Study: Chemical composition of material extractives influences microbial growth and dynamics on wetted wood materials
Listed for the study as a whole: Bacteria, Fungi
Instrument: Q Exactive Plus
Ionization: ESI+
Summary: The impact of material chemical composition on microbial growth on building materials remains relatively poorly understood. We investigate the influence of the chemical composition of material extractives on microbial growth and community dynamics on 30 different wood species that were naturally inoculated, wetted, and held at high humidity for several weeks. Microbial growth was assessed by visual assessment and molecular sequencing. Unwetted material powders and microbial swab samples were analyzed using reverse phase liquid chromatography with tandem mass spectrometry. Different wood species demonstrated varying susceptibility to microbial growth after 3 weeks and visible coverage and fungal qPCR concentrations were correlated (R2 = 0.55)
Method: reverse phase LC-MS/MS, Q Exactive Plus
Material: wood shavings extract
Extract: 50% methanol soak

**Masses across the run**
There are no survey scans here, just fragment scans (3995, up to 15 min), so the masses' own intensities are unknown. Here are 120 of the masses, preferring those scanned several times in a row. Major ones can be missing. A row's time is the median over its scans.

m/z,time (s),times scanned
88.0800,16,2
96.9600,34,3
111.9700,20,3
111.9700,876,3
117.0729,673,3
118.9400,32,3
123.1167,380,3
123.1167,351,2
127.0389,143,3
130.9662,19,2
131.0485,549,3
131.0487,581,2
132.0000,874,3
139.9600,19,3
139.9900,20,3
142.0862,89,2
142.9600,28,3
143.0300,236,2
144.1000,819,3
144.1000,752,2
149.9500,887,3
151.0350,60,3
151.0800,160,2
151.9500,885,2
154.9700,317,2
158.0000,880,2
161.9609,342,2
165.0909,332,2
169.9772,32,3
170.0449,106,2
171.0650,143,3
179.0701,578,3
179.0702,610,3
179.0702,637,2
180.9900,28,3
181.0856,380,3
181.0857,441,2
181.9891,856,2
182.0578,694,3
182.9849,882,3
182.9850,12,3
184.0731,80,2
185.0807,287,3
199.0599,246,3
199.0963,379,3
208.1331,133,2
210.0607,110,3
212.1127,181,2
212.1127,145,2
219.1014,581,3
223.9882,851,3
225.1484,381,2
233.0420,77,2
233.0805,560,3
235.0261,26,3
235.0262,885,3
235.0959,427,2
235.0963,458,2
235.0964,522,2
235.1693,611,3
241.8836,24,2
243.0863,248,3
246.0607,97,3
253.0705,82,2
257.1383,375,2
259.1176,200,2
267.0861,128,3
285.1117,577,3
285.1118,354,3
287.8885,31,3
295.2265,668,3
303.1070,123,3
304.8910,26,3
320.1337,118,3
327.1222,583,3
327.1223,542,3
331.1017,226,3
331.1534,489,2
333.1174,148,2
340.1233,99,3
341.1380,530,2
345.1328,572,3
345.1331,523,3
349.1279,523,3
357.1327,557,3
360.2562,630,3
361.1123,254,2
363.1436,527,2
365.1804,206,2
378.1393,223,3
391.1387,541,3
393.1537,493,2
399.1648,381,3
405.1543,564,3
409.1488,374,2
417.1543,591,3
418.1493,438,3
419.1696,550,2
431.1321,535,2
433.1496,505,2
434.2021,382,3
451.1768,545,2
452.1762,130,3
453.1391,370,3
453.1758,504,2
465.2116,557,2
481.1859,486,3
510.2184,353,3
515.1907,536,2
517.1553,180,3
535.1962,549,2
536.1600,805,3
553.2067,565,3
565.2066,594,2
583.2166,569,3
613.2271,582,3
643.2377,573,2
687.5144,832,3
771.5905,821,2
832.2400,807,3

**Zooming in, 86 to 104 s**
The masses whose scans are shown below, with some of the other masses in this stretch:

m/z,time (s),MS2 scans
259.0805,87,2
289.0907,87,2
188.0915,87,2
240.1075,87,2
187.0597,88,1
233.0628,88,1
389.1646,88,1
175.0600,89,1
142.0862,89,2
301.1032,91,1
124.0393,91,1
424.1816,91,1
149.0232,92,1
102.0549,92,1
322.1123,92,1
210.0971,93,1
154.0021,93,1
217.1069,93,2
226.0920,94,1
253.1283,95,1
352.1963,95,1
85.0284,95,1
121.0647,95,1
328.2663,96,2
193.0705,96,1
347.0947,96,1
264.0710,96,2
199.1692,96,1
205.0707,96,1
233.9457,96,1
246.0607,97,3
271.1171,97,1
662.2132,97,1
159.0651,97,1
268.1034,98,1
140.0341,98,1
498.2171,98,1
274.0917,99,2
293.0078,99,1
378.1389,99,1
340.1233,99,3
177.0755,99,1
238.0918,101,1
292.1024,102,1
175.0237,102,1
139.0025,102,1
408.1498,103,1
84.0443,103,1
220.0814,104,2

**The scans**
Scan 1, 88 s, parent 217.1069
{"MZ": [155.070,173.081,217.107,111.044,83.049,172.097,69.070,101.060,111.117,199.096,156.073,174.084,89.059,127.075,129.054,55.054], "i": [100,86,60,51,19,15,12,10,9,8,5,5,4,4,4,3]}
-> Ion formula C10H17O5+; adduct and structure open.
Fragment ions: 217.107 precursor | 199.096 C10H15O4+ loss of H2O | 173.081 C8H13O4+ loss of C2H4O | 155.070 C8H11O3+ loss of C2H6O2 | 111.117 C8H15+ | 111.044 C6H7O2+ | 101.060 C5H9O2+ | 89.059 C4H9O2+ | 83.049 C5H7O+ | 69.070 C5H9+

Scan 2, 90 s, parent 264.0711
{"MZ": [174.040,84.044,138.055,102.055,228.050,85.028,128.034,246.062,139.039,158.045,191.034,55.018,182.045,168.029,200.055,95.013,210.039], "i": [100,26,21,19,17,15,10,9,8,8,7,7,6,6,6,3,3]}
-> Ion formula probably C9H14NO8+.
Fragment ions: 246.062 C9H12NO7+ loss of H2O | 228.050 C9H10NO6+ loss of 2 H2O | 200.055 C8H10NO5+ loss of CH2O2 + H2O | 182.045 C8H8NO4+ | 174.040 C6H8NO5+ loss of C3H6O3 | 168.029 C7H6NO4+ | 158.045 C6H8NO4+ | 139.039 C7H7O3+ | 138.055 C7H8NO2+ | 128.034 C5H6NO3+ | 102.055 C4H8NO2+ | 85.028 C4H5O2+ | 84.044 C4H6NO+ | 55.018 C3H3O+

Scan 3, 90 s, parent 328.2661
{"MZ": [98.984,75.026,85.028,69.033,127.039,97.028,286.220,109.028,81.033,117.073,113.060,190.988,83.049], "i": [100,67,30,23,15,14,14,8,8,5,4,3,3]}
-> Losses from the precursor: C3H6 to 286.220. Small ions: 85.028 C4H5O2+. No confident formula. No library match.

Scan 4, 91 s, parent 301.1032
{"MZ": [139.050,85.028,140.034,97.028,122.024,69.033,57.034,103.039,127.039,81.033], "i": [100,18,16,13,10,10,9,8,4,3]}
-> C12H17N2O7+; most likely C12H16N2O7 as [M+H]+. No structure assigned.
Fragment ions: 140.034 C6H6NO3+ | 139.050 C6H7N2O2+ | 127.039 C6H7O3+ | 122.024 C6H4NO2+ | 103.039 C4H7O3+ | 97.028 C5H5O2+ | 85.028 C4H5O2+ | 69.033 C4H5O+ | 57.034 C3H5O+

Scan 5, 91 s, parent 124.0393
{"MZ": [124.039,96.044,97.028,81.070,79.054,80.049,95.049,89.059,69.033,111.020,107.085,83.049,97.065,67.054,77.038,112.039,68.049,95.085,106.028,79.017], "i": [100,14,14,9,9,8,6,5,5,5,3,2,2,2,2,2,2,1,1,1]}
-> Tentatively nicotinic acid, O=C(O)c1cccnc1 (C6H5NO2, [M+H]+).

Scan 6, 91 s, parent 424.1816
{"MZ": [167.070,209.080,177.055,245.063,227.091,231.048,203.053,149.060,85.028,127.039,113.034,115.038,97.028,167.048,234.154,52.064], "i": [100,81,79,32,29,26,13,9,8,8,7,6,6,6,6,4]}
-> C17H30NO11+; most likely C17H26O11 as [M+NH4]+. No structure assigned.
Fragment ions: 227.091 C11H15O5+ | 209.080 C11H13O4+ | 177.055 C10H9O3+ | 167.070 C9H11O3+ | 167.048 C12H7O+ | 149.060 C9H9O2+ | 127.039 C6H7O3+ | 115.038 C5H7O3+ | 97.028 C5H5O2+ | 85.028 C4H5O2+
Structure candidates for C17H26O11 [M+NH4]+, most likely first: COc1cc(C(O)C(O)CO)cc(OC)c1OC1OC(CO)C(O)C(O)C1O 0.15 | COc1cc(C(O)C(CO)OC2OC(CO)C(O)C(O)C2O)cc(OC)c1O 0.13 | COc1cc(C(OC2OC(CO)C(O)C(O)C2O)C(O)CO)cc(OC)c1O 0.12 | COc1cc(C(O)C(O)COC2OC(CO)C(O)C(O)C2O)cc(OC)c1O 0.03 | other 0.57

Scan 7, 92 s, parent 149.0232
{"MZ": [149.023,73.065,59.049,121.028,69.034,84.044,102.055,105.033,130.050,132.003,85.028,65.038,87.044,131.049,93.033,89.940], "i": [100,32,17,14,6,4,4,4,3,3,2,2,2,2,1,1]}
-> Ion formula probably C8H5O3+. A better scan would help confirm this.

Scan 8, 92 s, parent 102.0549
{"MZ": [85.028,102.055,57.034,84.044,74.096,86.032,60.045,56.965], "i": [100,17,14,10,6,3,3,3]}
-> Ion formula C4H8NO2+; adduct and structure open.
Fragment ions: 102.055 precursor | 85.028 C4H5O2+ loss of NH3 | 84.044 C4H6NO+ loss of H2O | 57.034 C3H5O+ loss of CH3NO

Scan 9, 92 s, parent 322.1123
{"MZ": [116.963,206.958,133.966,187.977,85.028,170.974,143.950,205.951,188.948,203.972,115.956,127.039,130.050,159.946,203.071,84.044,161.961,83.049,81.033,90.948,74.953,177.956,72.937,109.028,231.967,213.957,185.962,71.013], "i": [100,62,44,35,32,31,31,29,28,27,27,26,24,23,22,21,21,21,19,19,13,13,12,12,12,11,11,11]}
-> Small ions: 130.050 C5H8NO3+, 109.028 C6H5O2+, 85.028 C4H5O2+, 84.044 C4H6NO+, 71.013 C3H3O2+. Possible markers: 84.044 (glutamate or glutamine fragment). No confident formula. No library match.

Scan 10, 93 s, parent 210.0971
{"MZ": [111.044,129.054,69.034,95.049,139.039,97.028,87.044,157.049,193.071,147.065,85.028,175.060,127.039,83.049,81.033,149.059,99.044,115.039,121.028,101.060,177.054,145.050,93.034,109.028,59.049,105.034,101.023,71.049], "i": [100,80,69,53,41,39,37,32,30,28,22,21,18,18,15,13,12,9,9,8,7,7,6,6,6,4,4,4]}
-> Tentatively Quinic acid, O=C(O)C1(O)CC(O)C(O)C(O)C1 or a related isomer (C7H12O6, [M+NH4]+).
Fragment ions: 193.071 C7H13O6+ loss of NH3 | 175.060 C7H11O5+ loss of H2O + NH3 | 157.049 C7H9O4+ loss of 2 H2O + NH3 | 147.065 C6H11O4+ loss of CH5NO2 | 145.050 C6H9O4+ | 139.039 C7H7O3+ | 129.054 C6H9O3+ | 127.039 C6H7O3+ | 121.028 C7H5O2+ | 115.039 C5H7O3+ | 111.044 C6H7O2+ | 109.028 C6H5O2+ | 101.060 C5H9O2+ | 101.023 C4H5O3+ | 99.044 C5H7O2+ | 97.028 C5H5O2+ | 95.049 C6H7O+ | 93.034 C6H5O+ | 87.044 C4H7O2+ | 85.028 C4H5O2+ | 83.049 C5H7O+ | 81.033 C5H5O+ | 71.049 C4H7O+ | 69.034 C4H5O+ | 59.049 C3H7O+
Structure candidates for C7H12O6 [M+NH4]+, most likely first: Quinic acid, O=C(O)C1(O)CC(O)C(O)C(O)C1 0.35 | 1,2,3,4-tetrahydroxycyclohexane-1-carboxylic acid, O=C(O)C1(O)CCC(O)C(O)C1O 0.04 | other 0.61

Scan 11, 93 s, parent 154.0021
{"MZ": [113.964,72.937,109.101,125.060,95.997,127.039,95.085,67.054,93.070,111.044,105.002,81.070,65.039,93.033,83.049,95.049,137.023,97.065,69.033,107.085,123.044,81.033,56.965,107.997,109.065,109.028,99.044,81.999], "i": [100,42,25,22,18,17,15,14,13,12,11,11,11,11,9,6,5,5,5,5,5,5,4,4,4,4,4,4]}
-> No confident formula. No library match.

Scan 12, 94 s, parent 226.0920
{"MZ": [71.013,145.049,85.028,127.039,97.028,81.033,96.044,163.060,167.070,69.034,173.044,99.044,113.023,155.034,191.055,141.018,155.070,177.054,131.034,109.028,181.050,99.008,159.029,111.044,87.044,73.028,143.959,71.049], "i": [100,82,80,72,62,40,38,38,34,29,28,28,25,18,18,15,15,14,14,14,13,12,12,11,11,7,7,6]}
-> Ion formula C7H16NO7+; adduct and structure open.
Fragment ions: 191.055 C7H11O6+ loss of H2O + NH3 | 173.044 C7H9O5+ loss of 2 H2O + NH3 | 163.060 C6H11O5+ loss of CH5NO2 | 159.029 C6H7O5+ | 155.034 C7H7O4+ | 145.049 C6H9O4+ | 141.018 C6H5O4+ | 131.034 C5H7O4+ | 127.039 C6H7O3+ | 113.023 C5H5O3+ | 111.044 C6H7O2+ | 109.028 C6H5O2+ | 99.044 C5H7O2+ | 99.008 C4H3O3+ | 97.028 C5H5O2+ | 87.044 C4H7O2+ | 85.028 C4H5O2+ | 81.033 C5H5O+ | 73.028 C3H5O2+ | 71.049 C4H7O+ | 71.013 C3H3O2+ | 69.034 C4H5O+

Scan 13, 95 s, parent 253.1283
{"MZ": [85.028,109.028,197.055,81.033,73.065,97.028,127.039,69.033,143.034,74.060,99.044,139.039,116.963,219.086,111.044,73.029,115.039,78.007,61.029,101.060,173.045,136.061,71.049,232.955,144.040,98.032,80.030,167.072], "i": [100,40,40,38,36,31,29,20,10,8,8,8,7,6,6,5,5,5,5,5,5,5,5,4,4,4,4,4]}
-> Ion formula probably C10H21O7+.
Fragment ions: 219.086 C9H15O6+ | 173.045 C7H9O5+ | 139.039 C7H7O3+ | 127.039 C6H7O3+ | 115.039 C5H7O3+ | 111.044 C6H7O2+ | 109.028 C6H5O2+ | 101.060 C5H9O2+ | 99.044 C5H7O2+ | 97.028 C5H5O2+ | 85.028 C4H5O2+ | 81.033 C5H5O+ | 73.065 C4H9O+ | 73.029 C3H5O2+ | 71.049 C4H7O+ | 69.033 C4H5O+ | 61.029 C2H5O2+
Structure candidates for C10H20O7 [M+H]+, most likely first: 2-(1-ethoxyethoxy)-6-(hydroxymethyl)oxane-3,4,5-triol, CCOC(C)OC1OC(CO)C(O)C(O)C1O 0.06 | 2-(3-hydroxybutoxy)-6-(hydroxymethyl)oxane-3,4,5-triol, CC(O)CCOC1OC(CO)C(O)C(O)C1O 0.03 | COC(C)(C)OC1OC(CO)C(O)C(O)C1O 0.03 | other 0.88

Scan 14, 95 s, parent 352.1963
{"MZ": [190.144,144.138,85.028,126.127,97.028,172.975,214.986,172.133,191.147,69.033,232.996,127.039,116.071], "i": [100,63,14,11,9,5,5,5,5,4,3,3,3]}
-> C15H30NO8+; most likely C15H29NO8 as [M+H]+. No structure assigned.
Fragment ions: 190.144 C9H20NO3+ | 172.133 C9H18NO2+ | 144.138 C8H18NO+ | 126.127 C8H16N+ | 97.028 C5H5O2+ | 85.028 C4H5O2+ | 69.033 C4H5O+

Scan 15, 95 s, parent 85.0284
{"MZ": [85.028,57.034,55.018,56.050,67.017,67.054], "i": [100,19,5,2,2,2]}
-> Ion formula C4H5O2+; adduct and structure open. May be an in-source fragment.
Fragment ions: 85.028 precursor | 57.034 C3H5O+ loss of CO | 55.018 C3H3O+ loss of CH2O

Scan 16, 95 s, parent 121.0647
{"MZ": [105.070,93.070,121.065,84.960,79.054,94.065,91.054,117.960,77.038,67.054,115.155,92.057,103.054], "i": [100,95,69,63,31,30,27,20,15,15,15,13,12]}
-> Ion formula C8H9O+; adduct and structure open.

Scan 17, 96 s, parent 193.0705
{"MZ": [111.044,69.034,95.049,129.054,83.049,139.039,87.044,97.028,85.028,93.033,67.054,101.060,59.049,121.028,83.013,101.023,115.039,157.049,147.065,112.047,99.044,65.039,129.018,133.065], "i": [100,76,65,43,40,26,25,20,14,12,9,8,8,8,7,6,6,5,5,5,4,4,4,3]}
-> Elutes with scan 10, and the two masses fit one molecule, C7H12O6, as [M+NH4]+ there and [M+H]+ here. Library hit: Quinic acid; C7H12O6; [M+H]+; O=C(O)C1(O)CC(O)C(O)C(O)C1. Class: Organooxygen compounds.
Fragment ions: 157.049 C7H9O4+ loss of 2 H2O | 147.065 C6H11O4+ loss of CH2O2 | 139.039 C7H7O3+ loss of 3 H2O | 129.054 C6H9O3+ loss of CH2O2 + H2O | 121.028 C7H5O2+ | 115.039 C5H7O3+ loss of C2H6O3 | 111.044 C6H7O2+ | 101.060 C5H9O2+ loss of C2H4O4 | 97.028 C5H5O2+ | 95.049 C6H7O+ | 93.033 C6H5O+ | 87.044 C4H7O2+ | 85.028 C4H5O2+ | 83.049 C5H7O+ | 69.034 C4H5O+ | 67.054 C5H7+ | 65.039 C5H5+

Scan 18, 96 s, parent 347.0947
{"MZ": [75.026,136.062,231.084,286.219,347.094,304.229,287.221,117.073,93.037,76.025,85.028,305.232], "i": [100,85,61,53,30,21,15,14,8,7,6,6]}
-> Ion formula C12H20NaO10+; adduct and structure open. This ion alone may not settle the call. Some main peaks are unassigned, so the spectrum may be mixed.

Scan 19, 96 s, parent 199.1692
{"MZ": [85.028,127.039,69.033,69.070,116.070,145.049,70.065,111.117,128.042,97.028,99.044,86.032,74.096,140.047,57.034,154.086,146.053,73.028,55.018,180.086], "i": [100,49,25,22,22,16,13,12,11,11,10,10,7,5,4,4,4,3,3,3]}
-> Small ions: 111.117 C8H15+, 85.028 C4H5O2+, 69.070 C5H9+. No confident formula. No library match.

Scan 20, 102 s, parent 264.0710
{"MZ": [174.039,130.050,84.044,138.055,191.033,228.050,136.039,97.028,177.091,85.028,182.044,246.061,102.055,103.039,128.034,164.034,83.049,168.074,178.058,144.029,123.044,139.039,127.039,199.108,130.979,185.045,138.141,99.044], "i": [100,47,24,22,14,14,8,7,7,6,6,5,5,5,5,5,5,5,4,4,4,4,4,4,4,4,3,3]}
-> Ion formula probably C9H14NO8+.
Fragment ions: 246.061 C9H12NO7+ loss of H2O | 228.050 C9H10NO6+ loss of 2 H2O | 182.044 C8H8NO4+ | 174.039 C6H8NO5+ loss of C3H6O3 | 164.034 C8H6NO3+ | 144.029 C5H6NO4+ | 139.039 C7H7O3+ | 138.055 C7H8NO2+ | 136.039 C7H6NO2+ | 130.050 C5H8NO3+ | 128.034 C5H6NO3+ | 123.044 C7H7O2+ | 103.039 C4H7O3+ | 102.055 C4H8NO2+ | 97.028 C5H5O2+ | 85.028 C4H5O2+ | 84.044 C4H6NO+ | 83.049 C5H7O+

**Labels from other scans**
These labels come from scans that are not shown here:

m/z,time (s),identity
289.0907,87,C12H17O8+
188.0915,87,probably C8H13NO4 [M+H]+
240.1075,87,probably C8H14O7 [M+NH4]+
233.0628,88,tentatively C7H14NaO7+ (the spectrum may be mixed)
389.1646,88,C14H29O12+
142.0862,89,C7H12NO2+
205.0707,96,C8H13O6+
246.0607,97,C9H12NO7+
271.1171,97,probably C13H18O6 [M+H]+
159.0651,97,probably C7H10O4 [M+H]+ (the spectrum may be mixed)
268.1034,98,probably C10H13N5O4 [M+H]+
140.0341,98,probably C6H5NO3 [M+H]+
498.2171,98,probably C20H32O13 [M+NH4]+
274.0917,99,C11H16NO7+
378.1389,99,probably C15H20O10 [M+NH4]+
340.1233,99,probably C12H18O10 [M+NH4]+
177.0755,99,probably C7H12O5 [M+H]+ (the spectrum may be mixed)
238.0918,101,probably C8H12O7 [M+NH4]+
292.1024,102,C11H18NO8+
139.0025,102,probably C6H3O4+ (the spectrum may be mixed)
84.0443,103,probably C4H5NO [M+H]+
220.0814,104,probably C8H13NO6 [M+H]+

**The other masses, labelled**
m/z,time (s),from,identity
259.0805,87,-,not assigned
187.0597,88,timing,probably [M+H-2H2O]+ of the molecule that gives 240.1075 (C8H14O7)
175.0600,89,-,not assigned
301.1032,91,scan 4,probably C12H16N2O7 [M+H]+
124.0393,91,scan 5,"tentatively nicotinic acid, C6H5NO2 [M+H]+"
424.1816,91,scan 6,probably C17H26O11 [M+NH4]+
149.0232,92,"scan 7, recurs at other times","tentatively C8H5O3+ (perhaps background, or a peak's tail)"
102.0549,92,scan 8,C4H8NO2+
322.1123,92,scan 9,not assigned
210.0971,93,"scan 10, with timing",probably [M+NH4]+ of the molecule that gives 193.0705 (putatively Quinic acid)
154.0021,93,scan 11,not assigned
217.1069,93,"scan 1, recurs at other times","C10H17O5+ (perhaps background, or a peak's tail)"
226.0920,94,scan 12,C7H16NO7+
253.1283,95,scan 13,tentatively C10H21O7+
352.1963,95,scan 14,probably C15H29NO8 [M+H]+
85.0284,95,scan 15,C4H5O2+
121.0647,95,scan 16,probably C8H9O+
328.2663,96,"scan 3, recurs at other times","not assigned (perhaps background, or a peak's tail)"
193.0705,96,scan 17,"putatively Quinic acid, C7H12O6 [M+H]+"
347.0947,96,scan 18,probably C12H20NaO10+ (the spectrum may be mixed)
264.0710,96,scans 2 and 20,tentatively C9H14NO8+
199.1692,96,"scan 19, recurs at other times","not assigned (perhaps background, or a peak's tail)"
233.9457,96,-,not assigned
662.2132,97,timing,probably [2M+NH4]+ of the molecule that gives 340.1233 (C12H18O10)
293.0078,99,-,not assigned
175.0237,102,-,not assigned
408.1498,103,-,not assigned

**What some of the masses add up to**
- At 87 s, 2 masses probably come from one molecule, C8H14O7: 240.1075 [M+NH4]+ and 187.0597 [M+H-2H2O]+.
- At 96 s, 2 masses probably come from one molecule, putatively Quinic acid (C7H12O6): 193.0705 [M+H]+ and 210.0971 [M+NH4]+.
- At 99 s, 2 masses probably come from one molecule, C12H18O10: 340.1233 [M+NH4]+ and 662.2132 [2M+NH4]+.